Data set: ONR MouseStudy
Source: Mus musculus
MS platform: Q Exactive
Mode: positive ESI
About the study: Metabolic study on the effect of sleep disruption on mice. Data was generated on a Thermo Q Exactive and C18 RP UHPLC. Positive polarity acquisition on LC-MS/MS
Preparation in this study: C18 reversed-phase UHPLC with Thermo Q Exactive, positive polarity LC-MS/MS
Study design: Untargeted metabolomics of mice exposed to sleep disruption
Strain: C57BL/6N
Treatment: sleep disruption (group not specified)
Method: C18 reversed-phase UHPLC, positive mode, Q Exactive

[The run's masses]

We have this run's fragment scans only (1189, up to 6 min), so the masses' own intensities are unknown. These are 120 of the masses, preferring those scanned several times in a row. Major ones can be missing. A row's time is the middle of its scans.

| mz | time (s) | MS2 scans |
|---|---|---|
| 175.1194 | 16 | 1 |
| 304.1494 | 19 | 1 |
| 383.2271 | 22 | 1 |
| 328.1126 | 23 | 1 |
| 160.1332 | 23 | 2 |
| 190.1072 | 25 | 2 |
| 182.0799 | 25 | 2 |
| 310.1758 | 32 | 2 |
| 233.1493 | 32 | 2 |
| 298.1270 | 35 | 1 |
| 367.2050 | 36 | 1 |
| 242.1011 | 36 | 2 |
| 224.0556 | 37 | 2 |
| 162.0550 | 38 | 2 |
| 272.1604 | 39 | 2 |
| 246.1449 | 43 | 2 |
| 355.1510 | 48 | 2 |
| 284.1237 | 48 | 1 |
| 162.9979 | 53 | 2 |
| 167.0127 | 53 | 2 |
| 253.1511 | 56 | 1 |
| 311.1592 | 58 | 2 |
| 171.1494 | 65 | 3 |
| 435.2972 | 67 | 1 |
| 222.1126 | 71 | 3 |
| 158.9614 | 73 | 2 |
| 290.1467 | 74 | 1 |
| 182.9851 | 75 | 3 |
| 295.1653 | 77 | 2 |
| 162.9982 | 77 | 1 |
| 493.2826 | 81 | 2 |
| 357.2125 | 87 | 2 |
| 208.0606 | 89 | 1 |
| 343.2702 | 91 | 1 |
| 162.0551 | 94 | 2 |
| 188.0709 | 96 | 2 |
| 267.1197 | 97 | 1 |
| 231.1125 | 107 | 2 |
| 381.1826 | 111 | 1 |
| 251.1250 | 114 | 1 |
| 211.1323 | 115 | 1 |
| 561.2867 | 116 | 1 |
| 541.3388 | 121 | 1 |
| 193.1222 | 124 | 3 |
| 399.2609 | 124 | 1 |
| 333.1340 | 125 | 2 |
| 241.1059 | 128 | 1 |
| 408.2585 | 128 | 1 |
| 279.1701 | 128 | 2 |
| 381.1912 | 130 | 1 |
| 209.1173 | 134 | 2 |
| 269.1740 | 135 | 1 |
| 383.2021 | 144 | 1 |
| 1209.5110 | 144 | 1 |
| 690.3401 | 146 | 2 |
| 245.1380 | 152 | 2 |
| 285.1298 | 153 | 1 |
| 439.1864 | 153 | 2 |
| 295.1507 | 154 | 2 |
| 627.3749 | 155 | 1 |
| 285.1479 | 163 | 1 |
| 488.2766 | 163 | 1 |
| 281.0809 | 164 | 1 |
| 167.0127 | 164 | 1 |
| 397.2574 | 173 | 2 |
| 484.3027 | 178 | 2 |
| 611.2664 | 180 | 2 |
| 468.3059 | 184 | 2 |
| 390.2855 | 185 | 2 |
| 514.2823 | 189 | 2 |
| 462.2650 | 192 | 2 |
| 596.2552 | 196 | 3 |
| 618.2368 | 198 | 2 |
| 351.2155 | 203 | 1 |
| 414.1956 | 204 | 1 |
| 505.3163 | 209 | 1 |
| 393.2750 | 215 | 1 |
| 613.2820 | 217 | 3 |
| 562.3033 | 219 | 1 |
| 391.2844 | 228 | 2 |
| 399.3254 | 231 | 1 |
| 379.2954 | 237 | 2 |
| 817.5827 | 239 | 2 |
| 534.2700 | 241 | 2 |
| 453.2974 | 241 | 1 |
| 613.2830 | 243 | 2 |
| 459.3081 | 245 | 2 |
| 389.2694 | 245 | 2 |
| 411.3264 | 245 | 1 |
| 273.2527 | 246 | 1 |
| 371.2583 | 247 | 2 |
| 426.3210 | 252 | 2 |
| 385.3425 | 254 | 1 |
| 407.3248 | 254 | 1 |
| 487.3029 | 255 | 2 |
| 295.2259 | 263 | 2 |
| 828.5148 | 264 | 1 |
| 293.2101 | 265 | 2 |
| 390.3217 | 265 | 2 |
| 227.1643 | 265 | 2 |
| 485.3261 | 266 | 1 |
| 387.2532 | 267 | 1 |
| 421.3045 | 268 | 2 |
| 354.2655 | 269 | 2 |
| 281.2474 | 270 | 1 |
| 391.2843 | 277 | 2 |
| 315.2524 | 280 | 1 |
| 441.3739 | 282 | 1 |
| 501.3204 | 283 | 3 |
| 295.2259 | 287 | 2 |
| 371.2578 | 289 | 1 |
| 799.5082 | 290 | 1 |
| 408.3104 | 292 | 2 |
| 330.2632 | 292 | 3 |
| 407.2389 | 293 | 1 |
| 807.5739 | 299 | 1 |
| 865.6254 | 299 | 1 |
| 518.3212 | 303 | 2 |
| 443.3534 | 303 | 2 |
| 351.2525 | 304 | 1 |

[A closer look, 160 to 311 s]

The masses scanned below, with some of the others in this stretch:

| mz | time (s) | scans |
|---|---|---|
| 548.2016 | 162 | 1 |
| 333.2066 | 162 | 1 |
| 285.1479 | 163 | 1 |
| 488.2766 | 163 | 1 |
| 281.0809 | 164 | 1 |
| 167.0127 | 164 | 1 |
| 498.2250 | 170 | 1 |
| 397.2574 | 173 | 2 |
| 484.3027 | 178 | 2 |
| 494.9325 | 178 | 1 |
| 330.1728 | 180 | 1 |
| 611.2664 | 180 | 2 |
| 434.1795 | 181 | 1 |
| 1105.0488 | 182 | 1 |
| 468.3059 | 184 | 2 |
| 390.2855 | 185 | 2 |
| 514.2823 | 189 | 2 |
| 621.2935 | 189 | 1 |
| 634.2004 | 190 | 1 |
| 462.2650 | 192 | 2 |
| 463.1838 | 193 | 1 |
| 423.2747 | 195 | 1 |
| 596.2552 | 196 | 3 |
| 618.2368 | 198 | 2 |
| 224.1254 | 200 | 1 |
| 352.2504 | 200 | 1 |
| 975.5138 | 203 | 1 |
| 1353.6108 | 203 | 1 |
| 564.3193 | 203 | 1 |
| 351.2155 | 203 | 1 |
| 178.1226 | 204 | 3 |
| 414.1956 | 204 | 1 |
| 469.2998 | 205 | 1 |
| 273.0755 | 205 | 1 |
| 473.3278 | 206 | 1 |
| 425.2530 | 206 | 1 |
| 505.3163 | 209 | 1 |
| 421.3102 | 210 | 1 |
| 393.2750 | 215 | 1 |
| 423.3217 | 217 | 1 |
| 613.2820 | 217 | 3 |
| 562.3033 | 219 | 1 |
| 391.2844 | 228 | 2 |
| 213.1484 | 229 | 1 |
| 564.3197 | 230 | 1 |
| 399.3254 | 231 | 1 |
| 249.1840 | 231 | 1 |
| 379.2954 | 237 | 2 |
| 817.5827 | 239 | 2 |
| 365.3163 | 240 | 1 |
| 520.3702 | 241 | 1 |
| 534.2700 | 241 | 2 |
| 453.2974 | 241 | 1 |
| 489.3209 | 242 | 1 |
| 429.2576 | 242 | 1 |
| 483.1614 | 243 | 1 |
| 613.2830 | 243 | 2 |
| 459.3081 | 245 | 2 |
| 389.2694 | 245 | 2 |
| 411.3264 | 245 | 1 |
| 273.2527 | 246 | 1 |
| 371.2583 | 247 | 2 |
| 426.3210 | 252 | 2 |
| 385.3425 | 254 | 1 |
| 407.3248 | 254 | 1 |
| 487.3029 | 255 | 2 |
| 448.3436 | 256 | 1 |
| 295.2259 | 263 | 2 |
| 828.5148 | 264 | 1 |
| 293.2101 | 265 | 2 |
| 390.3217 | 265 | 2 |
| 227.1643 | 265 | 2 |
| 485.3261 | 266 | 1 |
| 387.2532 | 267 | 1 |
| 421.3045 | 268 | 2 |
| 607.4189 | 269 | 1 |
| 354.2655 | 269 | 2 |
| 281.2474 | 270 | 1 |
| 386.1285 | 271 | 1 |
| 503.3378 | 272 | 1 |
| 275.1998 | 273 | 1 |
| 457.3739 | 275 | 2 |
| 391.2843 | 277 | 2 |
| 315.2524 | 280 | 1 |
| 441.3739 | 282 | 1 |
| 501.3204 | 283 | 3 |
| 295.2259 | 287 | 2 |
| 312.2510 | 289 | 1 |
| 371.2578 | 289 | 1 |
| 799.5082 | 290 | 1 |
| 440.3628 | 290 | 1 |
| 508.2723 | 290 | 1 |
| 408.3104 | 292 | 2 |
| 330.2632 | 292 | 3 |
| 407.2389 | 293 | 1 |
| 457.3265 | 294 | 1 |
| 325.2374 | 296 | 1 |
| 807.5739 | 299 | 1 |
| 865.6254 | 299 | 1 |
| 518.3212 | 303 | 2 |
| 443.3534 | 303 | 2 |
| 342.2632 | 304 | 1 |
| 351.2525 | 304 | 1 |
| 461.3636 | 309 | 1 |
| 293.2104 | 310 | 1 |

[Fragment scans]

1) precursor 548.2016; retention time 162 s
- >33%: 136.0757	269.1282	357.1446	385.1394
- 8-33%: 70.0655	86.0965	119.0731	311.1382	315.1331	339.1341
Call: Ion C29H30N3O8+, likely [M+H]+ of C29H29N3O8; structure open. Likely class: Carboxylic acids and derivatives.
Peaks: 70.0655 = C4H8N+; 86.0965 = C5H12N+; 136.0757 = C8H10NO+; 269.1282 = C16H17N2O2+; 311.1382 = C18H19N2O3+; 315.1331 = C17H19N2O4+; 339.1341 = C19H19N2O4+; 357.1446 = C19H21N2O5+; 385.1394 = C20H21N2O6+
Candidates for C29H29N3O8 [M+H]+, with the chance of each: CC(=O)NC1Cc2ccc(cc2)Oc2cc(ccc2O)CC(C(=O)O)N=C(O)C(Cc2ccc(O)cc2)N=C1O: 0.18; CC(=O)NC1Cc2cccc(c2)Oc2cc(ccc2O)CC(C(=O)O)NC(=O)C(Cc2ccc(O)cc2)NC1=O: 0.15; none of these: 0.67

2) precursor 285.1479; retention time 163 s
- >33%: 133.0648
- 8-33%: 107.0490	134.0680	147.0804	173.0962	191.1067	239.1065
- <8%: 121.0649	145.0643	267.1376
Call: Ion formula C18H21O3+; adduct and structure open.
Peaks: 107.0490 = C7H7O+; 121.0649 = C8H9O+; 133.0648 = C9H9O+; 145.0643 = C10H9O+; 147.0804 = C10H11O+; 173.0962 = C12H13O+; 191.1067 = C12H15O2+ (C6H6O lost); 239.1065 = C16H15O2+ (C2H6O lost); 267.1376 = C18H19O2+ (H2O lost)

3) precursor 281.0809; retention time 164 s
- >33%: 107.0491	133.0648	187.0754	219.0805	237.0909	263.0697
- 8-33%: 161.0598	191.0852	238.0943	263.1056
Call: Ion formula C17H13O4+; adduct and structure open.
Peaks: 107.0491 = C7H7O+; 133.0648 = C9H9O+; 161.0598 = C10H9O2+; 191.0852 = C15H11+ (C2H2O4 lost); 219.0805 = C16H11O+ (CH2O3 lost); 237.0909 = C16H13O2+ (CO2 lost); 263.0697 = C17H11O3+ (H2O lost)

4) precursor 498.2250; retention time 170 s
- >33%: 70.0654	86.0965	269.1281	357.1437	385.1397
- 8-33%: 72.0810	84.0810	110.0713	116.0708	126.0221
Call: Ion C26H32N3O7+, likely [M+H]+ of C26H31N3O7; structure open. Likely class: Carboxylic acids and derivatives.
Peaks: 70.0654 = C4H8N+; 72.0810 = C4H10N+; 84.0810 = C5H10N+; 86.0965 = C5H12N+; 110.0713 = C5H8N3+; 116.0708 = C5H10NO2+; 269.1281 = C16H17N2O2+; 357.1437 = C19H21N2O5+; 385.1397 = C20H21N2O6+
Candidates for C26H31N3O7 [M+H]+, with the chance of each: CC(=O)NC1Cc2ccc(O)c(c2)Oc2ccc(cc2)CC(C(=O)O)NC(=O)C(CC(C)C)NC1=O (in silico): 0.07; CCC(C)C1NC(=O)C(NC(C)=O)Cc2ccc(O)c(c2)Oc2ccc(cc2)CC(C(=O)O)NC1=O (in silico): 0.03; none of these: 0.90

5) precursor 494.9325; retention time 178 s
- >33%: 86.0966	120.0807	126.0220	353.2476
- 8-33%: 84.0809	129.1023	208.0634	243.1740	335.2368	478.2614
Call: By mass alone: 120.0807 C8H10N+, 86.0966 C5H12N+, 84.0809 C5H10N+.

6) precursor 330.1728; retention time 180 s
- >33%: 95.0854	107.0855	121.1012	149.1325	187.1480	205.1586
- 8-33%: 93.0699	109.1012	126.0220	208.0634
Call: Best ion formula, uncertain: C16H28NO4S+.
Peaks: 93.0699 = C7H9+; 95.0854 = C7H11+; 107.0855 = C8H11+; 109.1012 = C8H13+; 121.1012 = C9H13+; 126.0220 = C2H8NO3S+; 149.1325 = C11H17+; 187.1480 = C14H19+; 205.1586 = C14H21O+; 208.0634 = C7H14NO4S+

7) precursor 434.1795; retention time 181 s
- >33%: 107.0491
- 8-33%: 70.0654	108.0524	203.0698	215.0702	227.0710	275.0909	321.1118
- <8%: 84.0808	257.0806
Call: Ion C22H28NO8+, likely [M+NH4]+ of C22H24O8; structure open.
Peaks: 107.0491 = C7H7O+; 203.0698 = C12H11O3+; 215.0702 = C13H11O3+; 227.0710 = C14H11O3+; 257.0806 = C15H13O4+; 275.0909 = C15H15O5+; 321.1118 = C20H17O4+

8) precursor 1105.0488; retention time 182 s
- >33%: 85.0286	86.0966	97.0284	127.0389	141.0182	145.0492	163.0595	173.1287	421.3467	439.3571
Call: By mass alone: 86.0966 C5H12N+, 85.0286 C4H5O2+.

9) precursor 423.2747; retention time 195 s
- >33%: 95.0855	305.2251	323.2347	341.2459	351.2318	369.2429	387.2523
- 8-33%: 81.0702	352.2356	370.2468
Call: Level 3: related to the [M+H]+ ion of 3a-7,12-diketo-cholanic-acid, CC(CCC(=O)O)C1CCC2C3C(=O)CC4CC(O)CCC4(C)C3CC(=O)C12C, with +H2O (+18.0106 Da). Ion formula C24H39O6+. The scaffold is a hypothesis.
Peaks: 95.0855 = C7H11+; 305.2251 = C23H29+; 351.2318 = C24H31O2+; 369.2429 = C24H33O3+ (3 H2O lost); 387.2523 = C24H35O4+ (2 H2O lost)

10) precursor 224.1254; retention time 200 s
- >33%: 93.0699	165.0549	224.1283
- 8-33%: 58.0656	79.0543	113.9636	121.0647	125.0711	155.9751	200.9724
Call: By mass alone: 58.0656 C3H8N+.

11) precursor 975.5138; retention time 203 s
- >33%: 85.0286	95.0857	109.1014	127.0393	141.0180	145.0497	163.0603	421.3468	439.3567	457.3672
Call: By mass alone: 109.1014 C8H13+, 95.0857 C7H11+, 85.0286 C4H5O2+.

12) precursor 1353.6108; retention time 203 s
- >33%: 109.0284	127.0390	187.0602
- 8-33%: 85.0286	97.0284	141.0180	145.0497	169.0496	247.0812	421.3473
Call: By mass alone: 85.0286 C4H5O2+.

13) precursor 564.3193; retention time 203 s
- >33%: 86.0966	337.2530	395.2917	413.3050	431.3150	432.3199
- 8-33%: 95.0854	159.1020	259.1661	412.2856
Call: Best ion formula, uncertain: C27H50NO9S+.
Peaks: 95.0854 = C7H11+; 159.1020 = C8H15O3+; 337.2530 = C24H33O+

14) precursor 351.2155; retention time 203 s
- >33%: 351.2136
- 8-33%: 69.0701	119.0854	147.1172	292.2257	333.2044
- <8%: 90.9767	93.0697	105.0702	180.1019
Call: Mass differences fit H2O to 333.2044. By mass alone: 147.1172 C11H15+, 119.0854 C9H11+, 105.0702 C8H9+, 93.0697 C7H9+, 69.0701 C5H9+.

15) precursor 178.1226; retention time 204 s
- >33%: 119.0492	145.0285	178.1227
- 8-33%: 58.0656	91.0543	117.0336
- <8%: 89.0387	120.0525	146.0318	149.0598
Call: Ion C11H16NO+, likely [M]+ of C11H16NO; structure open.
Peaks: 58.0656 = C3H8N+; 89.0387 = C7H5+ (C4H11NO lost); 91.0543 = C7H7+ (C4H9NO lost); 119.0492 = C8H7O+ (C3H9N lost); 178.1227 = C11H16NO+ (precursor)
Candidates for C11H16NO [M]+, with the chance of each: (3-formylphenyl)methyl-trimethylazanium, C[N+](C)(C)Cc1cccc(C=O)c1: 0.28; trimethyl(phenacyl)azanium, C[N+](C)(C)CC(=O)c1ccccc1: 0.17; (2-formylphenyl)methyl-trimethylazanium, C[N+](C)(C)Cc1ccccc1C=O: 0.10; (4-formylphenyl)methyl-trimethylazanium, C[N+](C)(C)Cc1ccc(C=O)cc1: 0.04; none of these: 0.41

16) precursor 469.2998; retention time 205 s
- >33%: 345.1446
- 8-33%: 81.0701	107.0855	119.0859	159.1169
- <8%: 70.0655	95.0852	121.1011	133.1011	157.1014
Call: By mass alone: 159.1169 C12H15+, 157.1014 C12H13+, 133.1011 C10H13+, 121.1011 C9H13+, 119.0859 C9H11+, 107.0855 C8H11+, 95.0852 C7H11+, 81.0701 C6H9+, 70.0655 C4H8N+.

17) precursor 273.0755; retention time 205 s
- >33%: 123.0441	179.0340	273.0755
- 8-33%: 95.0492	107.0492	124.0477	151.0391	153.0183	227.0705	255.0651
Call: [M+H]+ of C15H12O5; best candidate, uncertain: BIDD:ER0071, O=C1c2c(O)cc(O)cc2OCC1c1ccc(O)cc1. Likely class: Isoflavonoids.
Peaks: 95.0492 = C6H7O+; 107.0492 = C7H7O+; 123.0441 = C7H7O2+; 151.0391 = C8H7O3+; 153.0183 = C7H5O4+; 179.0340 = C9H7O4+ (C6H6O lost); 227.0705 = C14H11O3+ (CH2O2 lost); 255.0651 = C15H11O4+ (H2O lost); 273.0755 = C15H13O5+ (precursor)
Candidates for C15H12O5 [M+H]+, with the chance of each: BIDD:ER0071, O=C1c2c(O)cc(O)cc2OCC1c1ccc(O)cc1: 0.53; 6-Hydroxydihydrodaidzein, O=C1c2cc(O)c(O)cc2OCC1c1ccc(O)cc1: 0.18; 8-Hydroxydihydrodaidzein, O=C1c2ccc(O)c(O)c2OCC1c1ccc(O)cc1: 0.05; 7,8-dihydroxy-3-(4-hydroxyphenyl)-3,4-dihydrochromen-2-one, O=C1Oc2c(ccc(O)c2O)CC1c1ccc(O)cc1: 0.04; none of these: 0.20

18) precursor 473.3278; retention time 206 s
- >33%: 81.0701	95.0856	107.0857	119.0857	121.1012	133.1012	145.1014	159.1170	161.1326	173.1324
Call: By mass alone: 173.1324 C13H17+, 161.1326 C12H17+, 159.1170 C12H15+, 145.1014 C11H13+, 133.1012 C10H13+, 121.1012 C9H13+, 119.0857 C9H11+, 107.0857 C8H11+, 95.0856 C7H11+, 81.0701 C6H9+.

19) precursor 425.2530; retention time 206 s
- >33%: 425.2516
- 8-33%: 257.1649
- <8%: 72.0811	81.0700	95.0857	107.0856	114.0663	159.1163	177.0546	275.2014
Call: By mass alone: 159.1163 C12H15+, 107.0856 C8H11+, 95.0857 C7H11+, 81.0700 C6H9+, 72.0811 C4H10N+.

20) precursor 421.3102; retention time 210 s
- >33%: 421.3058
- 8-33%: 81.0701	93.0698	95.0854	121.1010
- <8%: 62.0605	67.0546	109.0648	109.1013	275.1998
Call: By mass alone: 121.1010 C9H13+, 109.1013 C8H13+, 95.0854 C7H11+, 93.0698 C7H9+, 81.0701 C6H9+, 67.0546 C5H7+, 62.0605 C2H8NO+.

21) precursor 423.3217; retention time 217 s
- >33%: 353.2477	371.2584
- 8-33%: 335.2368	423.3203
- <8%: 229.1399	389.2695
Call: Ion formula C24H43N2O4+; adduct and structure open. Another ion of the same compound would help confirm this. Much of the strong signal is not assigned to this ion.

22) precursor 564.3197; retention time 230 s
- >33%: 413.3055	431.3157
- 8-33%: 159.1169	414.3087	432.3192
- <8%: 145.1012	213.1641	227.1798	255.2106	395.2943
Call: Ion C27H50NO9S+, likely [M+NH4]+ of C27H46O9S; structure open. Likely class: Steroids and steroid derivatives.
Peaks: 145.1012 = C11H13+; 159.1169 = C12H15+; 213.1641 = C16H21+; 227.1798 = C17H23+; 255.2106 = C19H27+; 413.3055 = C24H45O3S+

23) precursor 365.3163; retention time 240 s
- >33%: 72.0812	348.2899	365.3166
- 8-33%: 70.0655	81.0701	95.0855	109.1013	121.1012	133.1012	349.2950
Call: Ion formula C22H41N2O2+; adduct and structure open.
Peaks: 70.0655 = C4H8N+; 72.0812 = C4H10N+; 81.0701 = C6H9+; 95.0855 = C7H11+; 109.1013 = C8H13+; 121.1012 = C9H13+; 133.1012 = C10H13+; 348.2899 = C22H38NO2+ (NH3 lost); 365.3166 = C22H41N2O2+ (precursor)

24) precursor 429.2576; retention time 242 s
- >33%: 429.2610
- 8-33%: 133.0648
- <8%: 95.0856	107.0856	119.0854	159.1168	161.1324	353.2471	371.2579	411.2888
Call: Ion C24H38NaO5+, likely [M+Na]+ of C24H38O5; structure open. Likely class: Steroids and steroid derivatives.
Peaks: 95.0856 = C7H11+; 107.0856 = C8H11+; 119.0854 = C9H11+; 133.0648 = C9H9O+; 159.1168 = C12H15+; 161.1324 = C12H17+; 429.2610 = C24H38NaO5+ (precursor)
Candidates for C24H38O5 [M+Na]+, with the chance of each: 3-Dehydrocholic acid, CC(CCC(=O)O)C1CCC2C3C(O)CC4CC(=O)CCC4(C)C3CC(O)C12C: 0.26; 3alpha,6beta,7beta-Trihydroxy-5beta-chol-22-en-24-oic Acid, CC(C=CC(=O)O)C1CCC2C3C(O)C(O)C4CC(O)CCC4(C)C3CCC12C: 0.06; CC1CCC(=O)OC2CC3C4C(O)CC5CC(O)CCC5(C)C4CC(O)C3(C)C12: 0.03; none of these: 0.65

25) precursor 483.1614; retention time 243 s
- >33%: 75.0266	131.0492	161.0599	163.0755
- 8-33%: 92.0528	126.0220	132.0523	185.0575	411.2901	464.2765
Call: Unassigned.

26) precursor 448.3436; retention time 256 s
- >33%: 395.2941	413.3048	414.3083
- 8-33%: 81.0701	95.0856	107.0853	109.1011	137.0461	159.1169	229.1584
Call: Ion formula C27H46NO4+; adduct and structure open. Likely class: Steroids and steroid derivatives.
Peaks: 81.0701 = C6H9+; 95.0856 = C7H11+; 107.0853 = C8H11+; 109.1011 = C8H13+; 159.1169 = C12H15+; 229.1584 = C16H21O+; 395.2941 = C27H39O2+ (2 H2O + NH3 lost); 413.3048 = C27H41O3+ (H2O + NH3 lost)

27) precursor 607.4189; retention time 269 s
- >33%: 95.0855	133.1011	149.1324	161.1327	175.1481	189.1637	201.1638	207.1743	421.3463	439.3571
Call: Ion C35H59O8+, likely [M+H]+ of C35H58O8; structure open.
Peaks: 95.0855 = C7H11+; 133.1011 = C10H13+; 149.1324 = C11H17+; 161.1327 = C12H17+; 175.1481 = C13H19+; 189.1637 = C14H21+; 201.1638 = C15H21+; 207.1743 = C14H23O+; 439.3571 = C30H47O2+
Candidates for C35H58O8 [M+H]+, with the chance of each: CC1(C)CC2C3=CCC4C5(C)CCC(O)C(C)(CO)C5CCC4(C)C3(C)CCC2(C)C(OC2OCC(O)C(O)C2O)C1O: 0.13; CC1(C)CC2C3=CCC4C5(C)CCC(O)C(C)(CO)C5CCC4(C)C3(C)CCC2(C)C(O)C1OC1OCC(O)C(O)C1O: 0.05; none of these: 0.82

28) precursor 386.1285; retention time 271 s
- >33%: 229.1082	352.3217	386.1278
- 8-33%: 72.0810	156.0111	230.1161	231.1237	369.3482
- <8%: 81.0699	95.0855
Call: Best ion formula, uncertain: C18H20N5O3S+.
Peaks: 72.0810 = C4H10N+; 81.0699 = C6H9+; 95.0855 = C7H11+; 156.0111 = C6H6NO2S+; 229.1082 = C12H13N4O+; 231.1237 = C12H15N4O+; 386.1278 = C18H20N5O3S+ (precursor)

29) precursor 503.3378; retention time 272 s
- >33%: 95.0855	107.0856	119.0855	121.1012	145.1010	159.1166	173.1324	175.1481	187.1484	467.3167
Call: Ion C30H47O6+, likely [M+H]+ of C30H46O6; structure open. A better scan would help confirm this.
Peaks: 95.0855 = C7H11+; 107.0856 = C8H11+; 119.0855 = C9H11+; 121.1012 = C9H13+; 145.1010 = C11H13+; 159.1166 = C12H15+; 173.1324 = C13H17+; 175.1481 = C13H19+; 187.1484 = C14H19+; 467.3167 = C30H43O4+ (2 H2O lost)

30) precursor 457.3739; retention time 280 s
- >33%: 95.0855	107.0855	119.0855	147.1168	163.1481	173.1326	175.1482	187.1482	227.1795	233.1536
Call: Candidate ion formulas, none certain: C24H49N4O4+ 0.16. By mass alone: 173.1326 C13H17+, 163.1481 C12H19+, 147.1168 C11H15+, 119.0855 C9H11+, 107.0855 C8H11+, 95.0855 C7H11+.

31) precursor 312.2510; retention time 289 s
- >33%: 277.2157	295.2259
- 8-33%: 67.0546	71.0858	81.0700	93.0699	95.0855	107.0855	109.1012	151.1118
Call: Ion formula C18H34NO3+; adduct and structure open.
Peaks: 67.0546 = C5H7+; 71.0858 = C5H11+; 81.0700 = C6H9+; 93.0699 = C7H9+; 95.0855 = C7H11+; 107.0855 = C8H11+; 109.1012 = C8H13+; 151.1118 = C10H15O+; 277.2157 = C18H29O2+ (H2O + NH3 lost); 295.2259 = C18H31O3+ (NH3 lost)

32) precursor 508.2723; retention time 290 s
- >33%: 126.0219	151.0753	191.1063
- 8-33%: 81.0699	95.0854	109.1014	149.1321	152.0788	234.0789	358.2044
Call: Ion C27H42NO6S+, likely [M+H]+ of C27H41NO6S; structure open. Likely class: Prenol lipids.
Peaks: 81.0699 = C6H9+; 95.0854 = C7H11+; 109.1014 = C8H13+; 126.0219 = C2H8NO3S+; 149.1321 = C11H17+; 151.0753 = C9H11O2+; 191.1063 = C12H15O2+; 234.0789 = C9H16NO4S+; 358.2044 = C18H32NO4S+
Candidates for C27H41NO6S [M+H]+, with the chance of each: CC(=CCCC1(C)CCc2cc(O)c(C)c(C)c2O1)CCC=C(C)CCC(=O)NCCS(=O)(=O)O (in silico): 0.21; none of these: 0.79

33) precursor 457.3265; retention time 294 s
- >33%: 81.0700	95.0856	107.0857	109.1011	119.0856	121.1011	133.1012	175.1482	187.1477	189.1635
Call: Ion C27H46NaO4+; neutral C27H46O4, RDBE 5; structure open.
Peaks: 81.0700 = C6H9+; 95.0856 = C7H11+; 107.0857 = C8H11+; 109.1011 = C8H13+; 119.0856 = C9H11+; 121.1011 = C9H13+; 133.1012 = C10H13+; 175.1482 = C13H19+; 187.1477 = C14H19+; 189.1635 = C14H21+

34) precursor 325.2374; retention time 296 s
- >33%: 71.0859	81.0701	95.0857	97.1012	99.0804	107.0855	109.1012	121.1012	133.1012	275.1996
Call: Level 3: related to FA 18:3;O, with +CH2O (+30.0106 Da). Formula C19H32O4, [M+H]+. The scaffold is a hypothesis.
Peaks: 71.0859 = C5H11+; 81.0701 = C6H9+; 95.0857 = C7H11+; 97.1012 = C7H13+; 99.0804 = C6H11O+; 107.0855 = C8H11+; 109.1012 = C8H13+; 121.1012 = C9H13+; 133.1012 = C10H13+

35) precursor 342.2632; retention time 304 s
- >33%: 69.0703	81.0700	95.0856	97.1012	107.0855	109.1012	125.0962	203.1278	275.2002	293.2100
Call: Ion formula C19H36NO4+; adduct and structure open.
Peaks: 69.0703 = C5H9+; 81.0700 = C6H9+; 95.0856 = C7H11+; 97.1012 = C7H13+; 107.0855 = C8H11+; 109.1012 = C8H13+; 125.0962 = C8H13O+; 203.1278 = C10H19O4+; 275.2002 = C18H27O2+; 293.2100 = C18H29O3+

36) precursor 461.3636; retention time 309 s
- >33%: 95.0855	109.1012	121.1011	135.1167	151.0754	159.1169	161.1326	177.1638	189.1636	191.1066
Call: Ion C29H49O4+, likely [M+H]+ of C29H48O4; structure open.
Peaks: 95.0855 = C7H11+; 109.1012 = C8H13+; 121.1011 = C9H13+; 135.1167 = C10H15+; 151.0754 = C9H11O2+; 159.1169 = C12H15+; 161.1326 = C12H17+; 177.1638 = C13H21+; 189.1636 = C14H21+; 191.1066 = C12H15O2+

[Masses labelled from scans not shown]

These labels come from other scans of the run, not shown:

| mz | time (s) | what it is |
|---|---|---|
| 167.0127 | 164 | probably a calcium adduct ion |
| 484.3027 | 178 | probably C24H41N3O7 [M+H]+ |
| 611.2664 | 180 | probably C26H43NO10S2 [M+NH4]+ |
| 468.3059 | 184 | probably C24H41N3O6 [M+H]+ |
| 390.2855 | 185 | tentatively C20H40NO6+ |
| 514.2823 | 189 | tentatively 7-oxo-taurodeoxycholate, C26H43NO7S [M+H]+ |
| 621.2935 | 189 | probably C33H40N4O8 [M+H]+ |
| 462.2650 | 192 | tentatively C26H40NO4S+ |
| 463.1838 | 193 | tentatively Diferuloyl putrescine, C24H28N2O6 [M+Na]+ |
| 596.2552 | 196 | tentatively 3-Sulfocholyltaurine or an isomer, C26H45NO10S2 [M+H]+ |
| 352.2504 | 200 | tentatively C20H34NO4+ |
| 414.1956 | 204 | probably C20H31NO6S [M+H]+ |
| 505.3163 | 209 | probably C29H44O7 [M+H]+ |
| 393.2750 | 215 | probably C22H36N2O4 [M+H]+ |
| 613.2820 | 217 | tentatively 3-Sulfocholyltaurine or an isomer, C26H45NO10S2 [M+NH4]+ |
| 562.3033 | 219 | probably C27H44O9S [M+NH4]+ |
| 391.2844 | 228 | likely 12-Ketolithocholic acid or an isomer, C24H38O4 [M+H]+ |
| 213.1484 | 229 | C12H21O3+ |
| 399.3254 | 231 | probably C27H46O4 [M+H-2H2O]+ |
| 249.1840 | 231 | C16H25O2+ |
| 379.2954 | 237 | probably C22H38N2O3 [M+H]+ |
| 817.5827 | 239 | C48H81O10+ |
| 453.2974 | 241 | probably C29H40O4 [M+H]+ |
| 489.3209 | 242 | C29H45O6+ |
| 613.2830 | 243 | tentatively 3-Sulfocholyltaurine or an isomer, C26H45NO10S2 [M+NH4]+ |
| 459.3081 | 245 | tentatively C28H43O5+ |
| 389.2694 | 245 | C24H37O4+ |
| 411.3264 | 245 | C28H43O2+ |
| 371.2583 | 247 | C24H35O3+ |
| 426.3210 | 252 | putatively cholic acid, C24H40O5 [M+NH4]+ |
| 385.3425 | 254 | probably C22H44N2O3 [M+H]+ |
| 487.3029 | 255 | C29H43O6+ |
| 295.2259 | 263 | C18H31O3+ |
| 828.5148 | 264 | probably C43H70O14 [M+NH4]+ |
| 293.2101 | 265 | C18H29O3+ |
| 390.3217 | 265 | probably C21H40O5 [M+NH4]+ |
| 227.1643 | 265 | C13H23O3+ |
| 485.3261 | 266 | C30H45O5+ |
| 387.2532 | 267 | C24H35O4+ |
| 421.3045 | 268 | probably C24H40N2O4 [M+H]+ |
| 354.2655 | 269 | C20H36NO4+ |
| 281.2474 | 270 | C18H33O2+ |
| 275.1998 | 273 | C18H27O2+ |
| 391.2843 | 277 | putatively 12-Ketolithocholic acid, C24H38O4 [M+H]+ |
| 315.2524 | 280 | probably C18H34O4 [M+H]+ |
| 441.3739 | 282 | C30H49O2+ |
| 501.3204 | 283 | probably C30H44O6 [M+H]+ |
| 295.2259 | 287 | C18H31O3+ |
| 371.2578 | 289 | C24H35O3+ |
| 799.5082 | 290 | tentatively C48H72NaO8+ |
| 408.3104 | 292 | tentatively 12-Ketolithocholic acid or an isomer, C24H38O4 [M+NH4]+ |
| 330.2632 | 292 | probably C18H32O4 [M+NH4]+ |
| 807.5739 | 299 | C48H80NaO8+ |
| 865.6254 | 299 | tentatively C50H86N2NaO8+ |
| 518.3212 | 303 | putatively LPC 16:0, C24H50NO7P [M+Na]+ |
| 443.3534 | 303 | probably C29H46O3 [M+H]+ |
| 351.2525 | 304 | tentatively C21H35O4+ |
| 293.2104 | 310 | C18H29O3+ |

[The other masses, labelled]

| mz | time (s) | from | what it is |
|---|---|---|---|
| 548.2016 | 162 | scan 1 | probably C29H29N3O8 [M+H]+ |
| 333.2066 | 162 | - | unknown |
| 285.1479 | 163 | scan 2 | C18H21O3+ |
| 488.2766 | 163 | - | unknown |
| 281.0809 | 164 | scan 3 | C17H13O4+ |
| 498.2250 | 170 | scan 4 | probably C26H31N3O7 [M+H]+ |
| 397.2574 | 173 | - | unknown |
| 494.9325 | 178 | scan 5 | unknown |
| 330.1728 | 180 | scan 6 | tentatively C16H28NO4S+ |
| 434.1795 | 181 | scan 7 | probably C22H24O8 [M+NH4]+ |
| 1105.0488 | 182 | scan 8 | unknown |
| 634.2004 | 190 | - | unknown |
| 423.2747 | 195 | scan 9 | C24H39O6+ |
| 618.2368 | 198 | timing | probably [M+Na]+ of the molecule that gives 596.2552 (tentatively 3-Sulfocholyltaurine or an isomer) |
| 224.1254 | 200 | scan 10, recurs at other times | unknown (perhaps background, or a peak's tail) |
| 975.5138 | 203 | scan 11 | unknown |
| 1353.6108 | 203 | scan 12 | unknown |
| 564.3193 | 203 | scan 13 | tentatively C27H50NO9S+ |
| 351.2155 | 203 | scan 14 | unknown |
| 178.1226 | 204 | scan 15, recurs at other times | probably C11H16NO [M]+ (perhaps background, or a peak's tail) |
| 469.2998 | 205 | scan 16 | unknown |
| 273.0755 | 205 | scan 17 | tentatively BIDD:ER0071, C15H12O5 [M+H]+ |
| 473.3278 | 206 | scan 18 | unknown |
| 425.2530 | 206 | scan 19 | unknown |
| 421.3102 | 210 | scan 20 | unknown |
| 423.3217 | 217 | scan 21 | probably C24H43N2O4+ (the spectrum may be mixed) |
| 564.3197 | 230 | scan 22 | probably C27H46O9S [M+NH4]+ |
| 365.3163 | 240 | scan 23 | C22H41N2O2+ |
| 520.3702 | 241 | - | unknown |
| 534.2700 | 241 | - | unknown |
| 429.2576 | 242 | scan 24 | probably C24H38O5 [M+Na]+ |
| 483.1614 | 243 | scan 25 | unknown |
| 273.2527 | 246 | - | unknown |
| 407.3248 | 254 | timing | probably [M+Na]+ of the molecule that gives 385.3425 (C22H44N2O3) |
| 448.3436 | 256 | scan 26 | C27H46NO4+ |
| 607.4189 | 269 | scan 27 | probably C35H58O8 [M+H]+ |
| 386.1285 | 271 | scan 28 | tentatively C18H20N5O3S+ |
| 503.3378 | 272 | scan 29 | probably C30H46O6 [M+H]+ |
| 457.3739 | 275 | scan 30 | unknown |
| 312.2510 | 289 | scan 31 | C18H34NO3+ |
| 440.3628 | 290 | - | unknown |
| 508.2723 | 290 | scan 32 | probably C27H41NO6S [M+H]+ |
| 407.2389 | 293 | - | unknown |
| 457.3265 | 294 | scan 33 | C27H46NaO4+ |
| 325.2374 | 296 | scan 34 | probably C19H32O4 [M+H]+ |
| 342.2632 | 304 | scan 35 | C19H36NO4+ |
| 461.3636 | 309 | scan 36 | probably C29H48O4 [M+H]+ |

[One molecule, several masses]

- At 196 s, 2 masses probably come from one molecule, tentatively 3-Sulfocholyltaurine or an isomer (C26H45NO10S2): 596.2552 [M+H]+ and 618.2368 [M+Na]+.
- At 254 s, 2 masses probably come from one molecule, C22H44N2O3: 385.3425 [M+H]+ and 407.3248 [M+Na]+.